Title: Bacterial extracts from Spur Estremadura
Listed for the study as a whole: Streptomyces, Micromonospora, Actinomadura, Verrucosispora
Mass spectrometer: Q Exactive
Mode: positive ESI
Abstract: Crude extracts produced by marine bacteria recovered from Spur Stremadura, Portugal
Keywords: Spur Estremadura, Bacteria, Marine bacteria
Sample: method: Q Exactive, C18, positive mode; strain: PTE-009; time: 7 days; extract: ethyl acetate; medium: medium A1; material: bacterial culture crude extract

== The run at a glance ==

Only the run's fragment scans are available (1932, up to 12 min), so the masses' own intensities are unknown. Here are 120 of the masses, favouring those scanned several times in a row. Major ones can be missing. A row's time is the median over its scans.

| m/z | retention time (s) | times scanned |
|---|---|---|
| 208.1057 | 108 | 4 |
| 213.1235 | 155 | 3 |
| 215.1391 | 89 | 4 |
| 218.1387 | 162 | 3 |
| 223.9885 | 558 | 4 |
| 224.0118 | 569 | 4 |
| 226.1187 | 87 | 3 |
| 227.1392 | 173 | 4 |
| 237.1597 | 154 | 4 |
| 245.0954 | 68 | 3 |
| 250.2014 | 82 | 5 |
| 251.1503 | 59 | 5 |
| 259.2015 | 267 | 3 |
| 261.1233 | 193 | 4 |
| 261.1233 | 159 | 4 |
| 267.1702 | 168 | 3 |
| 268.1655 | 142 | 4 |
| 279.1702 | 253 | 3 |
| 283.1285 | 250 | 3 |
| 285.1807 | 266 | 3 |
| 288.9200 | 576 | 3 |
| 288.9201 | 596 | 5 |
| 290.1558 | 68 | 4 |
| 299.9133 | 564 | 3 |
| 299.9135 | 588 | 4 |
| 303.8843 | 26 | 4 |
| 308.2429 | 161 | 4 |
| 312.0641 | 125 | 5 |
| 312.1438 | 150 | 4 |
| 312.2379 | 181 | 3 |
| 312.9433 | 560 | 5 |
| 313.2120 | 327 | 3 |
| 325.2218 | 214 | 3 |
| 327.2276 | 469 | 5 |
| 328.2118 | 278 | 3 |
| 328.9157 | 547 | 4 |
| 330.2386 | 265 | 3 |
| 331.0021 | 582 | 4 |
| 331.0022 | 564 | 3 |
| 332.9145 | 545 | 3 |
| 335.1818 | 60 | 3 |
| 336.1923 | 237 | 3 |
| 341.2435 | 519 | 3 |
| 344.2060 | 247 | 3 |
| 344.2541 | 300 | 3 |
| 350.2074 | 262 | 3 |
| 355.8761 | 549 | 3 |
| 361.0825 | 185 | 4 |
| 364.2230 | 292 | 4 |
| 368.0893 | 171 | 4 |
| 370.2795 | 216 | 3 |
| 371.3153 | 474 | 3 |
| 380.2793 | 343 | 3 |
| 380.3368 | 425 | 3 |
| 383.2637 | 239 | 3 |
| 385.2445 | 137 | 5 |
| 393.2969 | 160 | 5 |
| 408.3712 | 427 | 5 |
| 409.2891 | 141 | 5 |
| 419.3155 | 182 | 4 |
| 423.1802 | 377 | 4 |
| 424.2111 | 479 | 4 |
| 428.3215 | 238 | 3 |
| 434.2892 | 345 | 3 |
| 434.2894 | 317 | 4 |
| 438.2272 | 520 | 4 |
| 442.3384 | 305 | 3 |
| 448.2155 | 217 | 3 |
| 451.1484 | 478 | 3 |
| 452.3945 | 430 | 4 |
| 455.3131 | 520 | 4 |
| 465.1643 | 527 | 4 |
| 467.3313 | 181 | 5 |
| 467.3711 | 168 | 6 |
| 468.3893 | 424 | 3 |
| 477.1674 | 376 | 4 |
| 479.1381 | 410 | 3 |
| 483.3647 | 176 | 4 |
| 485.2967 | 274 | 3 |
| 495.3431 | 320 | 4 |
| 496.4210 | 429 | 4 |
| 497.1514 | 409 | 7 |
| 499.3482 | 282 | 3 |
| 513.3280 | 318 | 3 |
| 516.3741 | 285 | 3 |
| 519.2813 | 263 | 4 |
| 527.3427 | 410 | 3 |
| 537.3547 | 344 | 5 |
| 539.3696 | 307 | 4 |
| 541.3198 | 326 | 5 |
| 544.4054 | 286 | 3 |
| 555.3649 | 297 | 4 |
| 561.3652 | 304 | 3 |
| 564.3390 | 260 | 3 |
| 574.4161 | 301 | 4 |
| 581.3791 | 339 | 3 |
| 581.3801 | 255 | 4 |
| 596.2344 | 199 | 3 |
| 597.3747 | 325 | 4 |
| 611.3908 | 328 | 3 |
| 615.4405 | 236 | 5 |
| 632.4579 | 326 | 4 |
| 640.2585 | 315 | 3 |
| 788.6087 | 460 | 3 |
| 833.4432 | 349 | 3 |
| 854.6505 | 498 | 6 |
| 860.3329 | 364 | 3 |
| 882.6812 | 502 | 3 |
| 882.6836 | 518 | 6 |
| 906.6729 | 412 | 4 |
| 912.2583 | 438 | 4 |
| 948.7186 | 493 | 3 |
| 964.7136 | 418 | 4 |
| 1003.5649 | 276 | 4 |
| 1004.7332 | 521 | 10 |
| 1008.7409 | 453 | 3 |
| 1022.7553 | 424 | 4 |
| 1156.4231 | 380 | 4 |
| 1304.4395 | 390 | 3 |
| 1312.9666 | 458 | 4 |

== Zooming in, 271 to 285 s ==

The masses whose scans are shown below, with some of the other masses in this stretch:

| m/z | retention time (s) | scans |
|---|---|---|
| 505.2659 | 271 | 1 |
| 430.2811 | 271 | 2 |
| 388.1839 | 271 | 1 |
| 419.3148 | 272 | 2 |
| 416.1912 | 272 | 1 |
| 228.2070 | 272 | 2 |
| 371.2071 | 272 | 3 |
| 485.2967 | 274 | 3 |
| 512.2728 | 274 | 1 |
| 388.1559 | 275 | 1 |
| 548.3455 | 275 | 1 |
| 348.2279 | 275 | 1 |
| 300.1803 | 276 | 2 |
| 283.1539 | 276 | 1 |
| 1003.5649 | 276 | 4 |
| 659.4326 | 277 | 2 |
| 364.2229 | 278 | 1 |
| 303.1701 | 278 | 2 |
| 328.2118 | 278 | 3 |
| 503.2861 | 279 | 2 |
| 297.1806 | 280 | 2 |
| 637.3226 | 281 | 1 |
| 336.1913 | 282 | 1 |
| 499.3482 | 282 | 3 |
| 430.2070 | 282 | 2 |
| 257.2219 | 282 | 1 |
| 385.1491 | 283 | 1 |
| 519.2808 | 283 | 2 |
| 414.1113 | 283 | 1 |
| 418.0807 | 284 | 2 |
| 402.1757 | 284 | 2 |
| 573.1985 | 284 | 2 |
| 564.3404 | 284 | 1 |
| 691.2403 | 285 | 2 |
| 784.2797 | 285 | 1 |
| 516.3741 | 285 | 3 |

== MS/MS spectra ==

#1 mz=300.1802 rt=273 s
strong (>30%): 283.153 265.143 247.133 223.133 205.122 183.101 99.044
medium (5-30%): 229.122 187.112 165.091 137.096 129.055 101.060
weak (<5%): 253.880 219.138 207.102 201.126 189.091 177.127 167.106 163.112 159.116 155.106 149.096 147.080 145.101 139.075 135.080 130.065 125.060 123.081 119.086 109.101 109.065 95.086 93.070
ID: Likely formula C15H22O5 ([M+NH4]+, ion C15H26NO5+).
Fragment ions:
- 99.044 C5H7O2+
- 101.060 C5H9O2+
- 129.055 C6H9O3+
- 137.096 C9H13O+
- 165.091 C10H13O2+
- 167.106 C10H15O2+
- 183.101 C10H15O3+
- 187.112 C13H15O+
- 205.122 C13H17O2+
- 223.133 C13H19O3+ loss of C2H7NO2
- 229.122 C15H17O2+
- 247.133 C15H19O3+ loss of 2 H2O + NH3
- 265.143 C15H21O4+ loss of H2O + NH3
- 283.153 C15H23O5+ loss of NH3
Possible structures for C15H22O5 [M+NH4]+ (probability):
- 2,5,8,11,14-Pentadecanepentone, CC(=O)CCC(=O)CCC(=O)CCC(=O)CCC(C)=O (13%)
- other (87%)

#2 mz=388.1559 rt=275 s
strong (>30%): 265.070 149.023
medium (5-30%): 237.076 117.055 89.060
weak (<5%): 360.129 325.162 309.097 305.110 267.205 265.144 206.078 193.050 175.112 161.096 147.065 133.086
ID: Likely formula C17H22O9 ([M+NH4]+, ion C17H26NO9+). Class: Benzene and substituted derivatives.
Fragment ions:
- 89.060 C4H9O2+
- 117.055 C5H9O3+
- 149.023 C8H5O3+
- 237.076 C12H13O5+

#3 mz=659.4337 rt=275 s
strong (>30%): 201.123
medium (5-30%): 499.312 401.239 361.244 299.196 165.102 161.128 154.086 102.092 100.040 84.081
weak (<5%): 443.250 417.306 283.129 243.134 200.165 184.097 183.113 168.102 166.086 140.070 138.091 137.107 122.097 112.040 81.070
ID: Likely formula C31H58N6O9 ([M+H]+, ion C31H59N6O9+). Class: Fatty Acyls.
Fragment ions:
- 84.081 C5H10N+
- 100.040 C4H6NO2+
- 102.092 C5H12NO+
- 154.086 C8H12NO2+
- 161.128 C7H17N2O2+
- 165.102 C9H13N2O+
- 183.113 C9H15N2O2+
- 200.165 C11H22NO2+
- 201.123 C9H17N2O3+
- 361.244 C16H33N4O5+

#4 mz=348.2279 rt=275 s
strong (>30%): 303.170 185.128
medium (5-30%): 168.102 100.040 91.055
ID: Mass differences fit C2H7N to 303.170. Candidate ion formulas, none certain: C19H30N3O3+, score 0.59. The first would be C19H29N3O3 as [M+H]+. Assuming C19H30N3O3+: assigned ions: 303.170 C17H23N2O3+, 185.128 C9H17N2O2+, 168.102 C9H14NO2+, 100.040 C4H6NO2+, 91.055 C7H7+.

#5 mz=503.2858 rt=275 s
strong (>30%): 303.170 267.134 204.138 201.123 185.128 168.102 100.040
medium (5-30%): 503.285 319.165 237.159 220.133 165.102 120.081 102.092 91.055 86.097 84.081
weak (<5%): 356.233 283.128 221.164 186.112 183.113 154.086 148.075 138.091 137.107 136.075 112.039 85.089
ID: Small ions: 86.097 C5H12N+, 84.081 C5H10N+.

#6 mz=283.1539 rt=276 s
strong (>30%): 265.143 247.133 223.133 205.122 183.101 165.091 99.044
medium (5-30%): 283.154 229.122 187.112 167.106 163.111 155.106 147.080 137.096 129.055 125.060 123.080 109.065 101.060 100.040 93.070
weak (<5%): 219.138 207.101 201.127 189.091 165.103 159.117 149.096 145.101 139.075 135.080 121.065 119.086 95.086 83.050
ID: Elutes with scan 1, and together they fit one molecule, C15H22O5, as [M+NH4]+ there and [M+H]+ here. The ion is then C15H23O5+.
Fragment ions:
- 93.070 C7H9+
- 95.086 C7H11+
- 99.044 C5H7O2+
- 101.060 C5H9O2+
- 109.065 C7H9O+
- 123.080 C8H11O+
- 125.060 C7H9O2+
- 129.055 C6H9O3+
- 137.096 C9H13O+
- 147.080 C10H11O+
- 149.096 C10H13O+
- 155.106 C9H15O2+
- 163.111 C11H15O+
- 165.091 C10H13O2+
- 167.106 C10H15O2+
- 183.101 C10H15O3+
- 187.112 C13H15O+
- 189.091 C12H13O2+
- 205.122 C13H17O2+ loss of C2H6O3
- 223.133 C13H19O3+ loss of C2H4O2
- 229.122 C15H17O2+ loss of 3 H2O
- 247.133 C15H19O3+ loss of 2 H2O
- 265.143 C15H21O4+ loss of H2O
- 283.154 C15H23O5+ (precursor)

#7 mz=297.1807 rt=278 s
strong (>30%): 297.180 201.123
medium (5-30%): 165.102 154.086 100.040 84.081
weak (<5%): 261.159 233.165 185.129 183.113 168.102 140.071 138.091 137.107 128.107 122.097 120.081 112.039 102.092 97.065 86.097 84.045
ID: The ion is C15H25N2O4+.
Fragment ions:
- 84.081 C5H10N+
- 100.040 C4H6NO2+
- 112.039 C5H6NO2+
- 137.107 C8H13N2+
- 138.091 C8H12NO+
- 154.086 C8H12NO2+
- 165.102 C9H13N2O+
- 201.123 C9H17N2O3+ loss of C6H8O
- 297.180 C15H25N2O4+ (precursor)

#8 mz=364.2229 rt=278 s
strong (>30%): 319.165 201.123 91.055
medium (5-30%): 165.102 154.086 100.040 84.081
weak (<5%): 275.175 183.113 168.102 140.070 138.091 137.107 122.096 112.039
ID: Ion formula probably C19H30N3O4+.
Fragment ions:
- 84.081 C5H10N+
- 91.055 C7H7+
- 100.040 C4H6NO2+
- 154.086 C8H12NO2+
- 165.102 C9H13N2O+
- 183.113 C9H15N2O2+
- 201.123 C9H17N2O3+
- 319.165 C17H23N2O4+ loss of C2H7N

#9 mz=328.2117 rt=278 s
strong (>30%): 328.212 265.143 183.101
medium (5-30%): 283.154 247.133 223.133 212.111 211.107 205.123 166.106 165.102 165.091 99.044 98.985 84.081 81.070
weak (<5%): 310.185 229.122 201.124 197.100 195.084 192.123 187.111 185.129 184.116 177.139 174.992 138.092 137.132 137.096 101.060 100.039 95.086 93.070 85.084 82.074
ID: Ion formula probably C17H30NO5+. The call may need more than this one scan.
Fragment ions:
- 81.070 C6H9+
- 84.081 C5H10N+
- 99.044 C5H7O2+
- 137.096 C9H13O+
- 165.091 C10H13O2+
- 166.106 C6H16NO4+
- 183.101 C10H15O3+
- 223.133 C13H19O3+
- 247.133 C15H19O3+
- 265.143 C15H21O4+
- 283.154 C15H23O5+ loss of C2H7N
- 328.212 C17H30NO5+ (precursor)

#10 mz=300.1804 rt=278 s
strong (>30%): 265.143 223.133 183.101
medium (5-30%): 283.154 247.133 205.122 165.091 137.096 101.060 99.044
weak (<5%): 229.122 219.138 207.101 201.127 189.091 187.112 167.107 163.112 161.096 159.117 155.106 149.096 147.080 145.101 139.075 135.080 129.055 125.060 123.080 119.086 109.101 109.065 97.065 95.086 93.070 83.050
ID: Likely formula C15H22O5 ([M+NH4]+, ion C15H26NO5+).
Fragment ions:
- 99.044 C5H7O2+
- 101.060 C5H9O2+
- 137.096 C9H13O+
- 165.091 C10H13O2+
- 183.101 C10H15O3+
- 187.112 C13H15O+
- 205.122 C13H17O2+
- 223.133 C13H19O3+ loss of C2H7NO2
- 229.122 C15H17O2+
- 247.133 C15H19O3+ loss of 2 H2O + NH3
- 265.143 C15H21O4+ loss of H2O + NH3
- 283.154 C15H23O5+ loss of NH3
Possible structures for C15H22O5 [M+NH4]+ (probability):
- 2,5,8,11,14-Pentadecanepentone, CC(=O)CCC(=O)CCC(=O)CCC(=O)CCC(C)=O (13%)
- other (87%)

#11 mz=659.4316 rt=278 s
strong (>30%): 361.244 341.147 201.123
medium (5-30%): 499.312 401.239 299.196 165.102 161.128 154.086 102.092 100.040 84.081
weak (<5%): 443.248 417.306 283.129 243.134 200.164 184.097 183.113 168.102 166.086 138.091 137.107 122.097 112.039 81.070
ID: Likely formula C31H58N6O9 ([M+H]+, ion C31H59N6O9+). Class: Fatty Acyls.
Fragment ions:
- 84.081 C5H10N+
- 100.040 C4H6NO2+
- 102.092 C5H12NO+
- 154.086 C8H12NO2+
- 161.128 C7H17N2O2+
- 165.102 C9H13N2O+
- 183.113 C9H15N2O2+
- 200.164 C11H22NO2+
- 201.123 C9H17N2O3+
- 361.244 C16H33N4O5+

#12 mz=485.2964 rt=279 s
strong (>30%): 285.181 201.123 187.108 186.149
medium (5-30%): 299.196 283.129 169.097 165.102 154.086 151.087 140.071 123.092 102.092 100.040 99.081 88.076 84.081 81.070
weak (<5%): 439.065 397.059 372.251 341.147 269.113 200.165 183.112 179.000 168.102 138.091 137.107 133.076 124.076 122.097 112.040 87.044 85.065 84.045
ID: Ion formula probably C30H37N4O2+. A better scan would help confirm this. Some main peaks are unassigned, so the spectrum may be mixed.

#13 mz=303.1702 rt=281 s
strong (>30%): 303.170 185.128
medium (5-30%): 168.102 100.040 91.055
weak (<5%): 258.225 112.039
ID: Likely formula C17H22N2O3 ([M+H]+, ion C17H23N2O3+). Class: Benzene and substituted derivatives.
Fragment ions:
- 91.055 C7H7+
- 100.040 C4H6NO2+
- 168.102 C9H14NO2+
- 185.128 C9H17N2O2+
- 303.170 C17H23N2O3+ (precursor)
Possible structures for C17H22N2O3 [M+H]+ (probability):
- O=C(Cc1ccccc1)NCCCCCN1C(=O)CCC1=O (in silico) (23%)
- other (77%)

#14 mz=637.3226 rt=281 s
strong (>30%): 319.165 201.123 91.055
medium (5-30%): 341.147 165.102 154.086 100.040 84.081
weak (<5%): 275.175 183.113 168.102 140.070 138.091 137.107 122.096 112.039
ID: Tentatively Terragine B, O=C(Cc1ccccc1)N(O)CCCCCN1C(=O)CCC1=O (C17H22N2O4, [2M+H]+). This ion alone may not settle the call.
Fragment ions:
- 84.081 C5H10N+
- 91.055 C7H7+
- 100.040 C4H6NO2+
- 154.086 C8H12NO2+
- 165.102 C9H13N2O+
- 183.113 C9H15N2O2+
- 201.123 C9H17N2O3+

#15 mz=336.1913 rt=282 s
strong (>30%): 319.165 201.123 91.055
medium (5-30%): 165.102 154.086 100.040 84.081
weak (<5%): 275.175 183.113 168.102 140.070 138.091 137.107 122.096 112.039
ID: Comes out with scan 14, and the two masses fit one molecule, C17H22N2O4, as [2M+H]+ there and [M+NH4]+ here. The ion is then C17H26N3O4+.
Fragment ions:
- 84.081 C5H10N+
- 91.055 C7H7+
- 100.040 C4H6NO2+
- 154.086 C8H12NO2+
- 165.102 C9H13N2O+
- 183.113 C9H15N2O2+
- 201.123 C9H17N2O3+
- 319.165 C17H23N2O4+ loss of NH3

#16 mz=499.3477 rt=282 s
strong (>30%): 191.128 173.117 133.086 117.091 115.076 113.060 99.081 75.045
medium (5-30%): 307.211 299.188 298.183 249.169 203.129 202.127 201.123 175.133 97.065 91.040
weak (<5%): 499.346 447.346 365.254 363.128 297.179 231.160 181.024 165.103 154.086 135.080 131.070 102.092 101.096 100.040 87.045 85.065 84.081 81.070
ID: Likely formula C24H50O10 ([M+H]+, ion C24H51O10+).
Fragment ions:
- 75.045 C3H7O2+
- 85.065 C5H9O+
- 91.040 C3H7O3+
- 97.065 C6H9O+
- 99.081 C6H11O+
- 113.060 C6H9O2+
- 115.076 C6H11O2+
- 117.091 C6H13O2+
- 131.070 C6H11O3+
- 133.086 C6H13O3+
- 173.117 C9H17O3+
- 175.133 C9H19O3+
- 191.128 C9H19O4+
- 231.160 C12H23O4+
- 249.169 C12H25O5+
- 307.211 C15H31O6+
- 499.346 C24H51O10+ (precursor)

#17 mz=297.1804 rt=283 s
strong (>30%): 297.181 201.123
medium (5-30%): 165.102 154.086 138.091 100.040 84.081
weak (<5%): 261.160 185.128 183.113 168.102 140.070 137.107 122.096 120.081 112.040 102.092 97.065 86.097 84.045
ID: The ion is C15H25N2O4+.
Fragment ions:
- 84.081 C5H10N+
- 100.040 C4H6NO2+
- 112.040 C5H6NO2+
- 137.107 C8H13N2+
- 138.091 C8H12NO+
- 154.086 C8H12NO2+
- 165.102 C9H13N2O+
- 201.123 C9H17N2O3+ loss of C6H8O
- 297.181 C15H25N2O4+ (precursor)

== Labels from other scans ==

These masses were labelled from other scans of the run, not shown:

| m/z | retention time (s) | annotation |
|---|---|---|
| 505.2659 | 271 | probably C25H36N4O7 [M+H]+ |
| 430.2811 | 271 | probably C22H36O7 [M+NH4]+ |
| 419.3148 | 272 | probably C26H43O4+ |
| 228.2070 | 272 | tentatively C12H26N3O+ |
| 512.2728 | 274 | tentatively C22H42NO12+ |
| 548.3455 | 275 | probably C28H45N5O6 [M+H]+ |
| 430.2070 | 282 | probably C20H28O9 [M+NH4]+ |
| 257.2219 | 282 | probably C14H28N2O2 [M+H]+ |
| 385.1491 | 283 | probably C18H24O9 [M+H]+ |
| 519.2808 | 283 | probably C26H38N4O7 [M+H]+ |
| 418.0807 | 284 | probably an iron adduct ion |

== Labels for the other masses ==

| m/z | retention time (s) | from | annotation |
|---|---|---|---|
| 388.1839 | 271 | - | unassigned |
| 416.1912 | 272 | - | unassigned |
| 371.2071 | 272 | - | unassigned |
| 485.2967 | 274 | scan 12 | tentatively C30H37N4O2+ (the spectrum may be mixed) |
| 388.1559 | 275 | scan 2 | probably C17H22O9 [M+NH4]+ |
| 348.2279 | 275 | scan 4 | unassigned |
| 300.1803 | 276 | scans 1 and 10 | probably C15H22O5 [M+NH4]+ |
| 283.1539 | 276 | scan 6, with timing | probably [M+H]+ of the molecule that gives 300.1803 (C15H22O5) |
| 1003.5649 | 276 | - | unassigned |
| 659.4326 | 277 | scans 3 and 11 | probably C31H58N6O9 [M+H]+ |
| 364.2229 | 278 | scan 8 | tentatively C19H30N3O4+ |
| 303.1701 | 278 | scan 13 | probably C17H22N2O3 [M+H]+ |
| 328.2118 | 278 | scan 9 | tentatively C17H30NO5+ |
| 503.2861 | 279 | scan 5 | unassigned |
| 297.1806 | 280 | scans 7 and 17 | C15H25N2O4+ |
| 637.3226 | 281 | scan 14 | tentatively Terragine B, C17H22N2O4 [2M+H]+ |
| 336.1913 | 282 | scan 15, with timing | probably [M+NH4]+ of the molecule that gives 637.3226 (tentatively Terragine B) |
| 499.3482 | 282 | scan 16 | probably C24H50O10 [M+H]+ |
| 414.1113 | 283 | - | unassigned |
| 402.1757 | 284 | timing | probably [M+NH4]+ of the molecule that gives 385.1491 (C18H24O9) |
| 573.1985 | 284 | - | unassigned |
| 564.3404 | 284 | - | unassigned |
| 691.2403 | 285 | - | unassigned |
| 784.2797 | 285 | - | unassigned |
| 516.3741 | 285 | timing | probably [M+NH4]+ of the molecule that gives 499.3482 (C24H50O10) |

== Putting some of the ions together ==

- At 276 s, 2 masses probably come from one molecule, C15H22O5: 300.1803 [M+NH4]+ and 283.1539 [M+H]+.
- At 281 s, 2 masses probably come from one molecule, tentatively Terragine B (C17H22N2O4): 637.3226 [2M+H]+ and 336.1913 [M+NH4]+.
- At 282 s, 2 masses probably come from one molecule, C24H50O10: 499.3482 [M+H]+ and 516.3741 [M+NH4]+.
- At 283 s, 2 masses probably come from one molecule, C18H24O9: 385.1491 [M+H]+ and 402.1757 [M+NH4]+.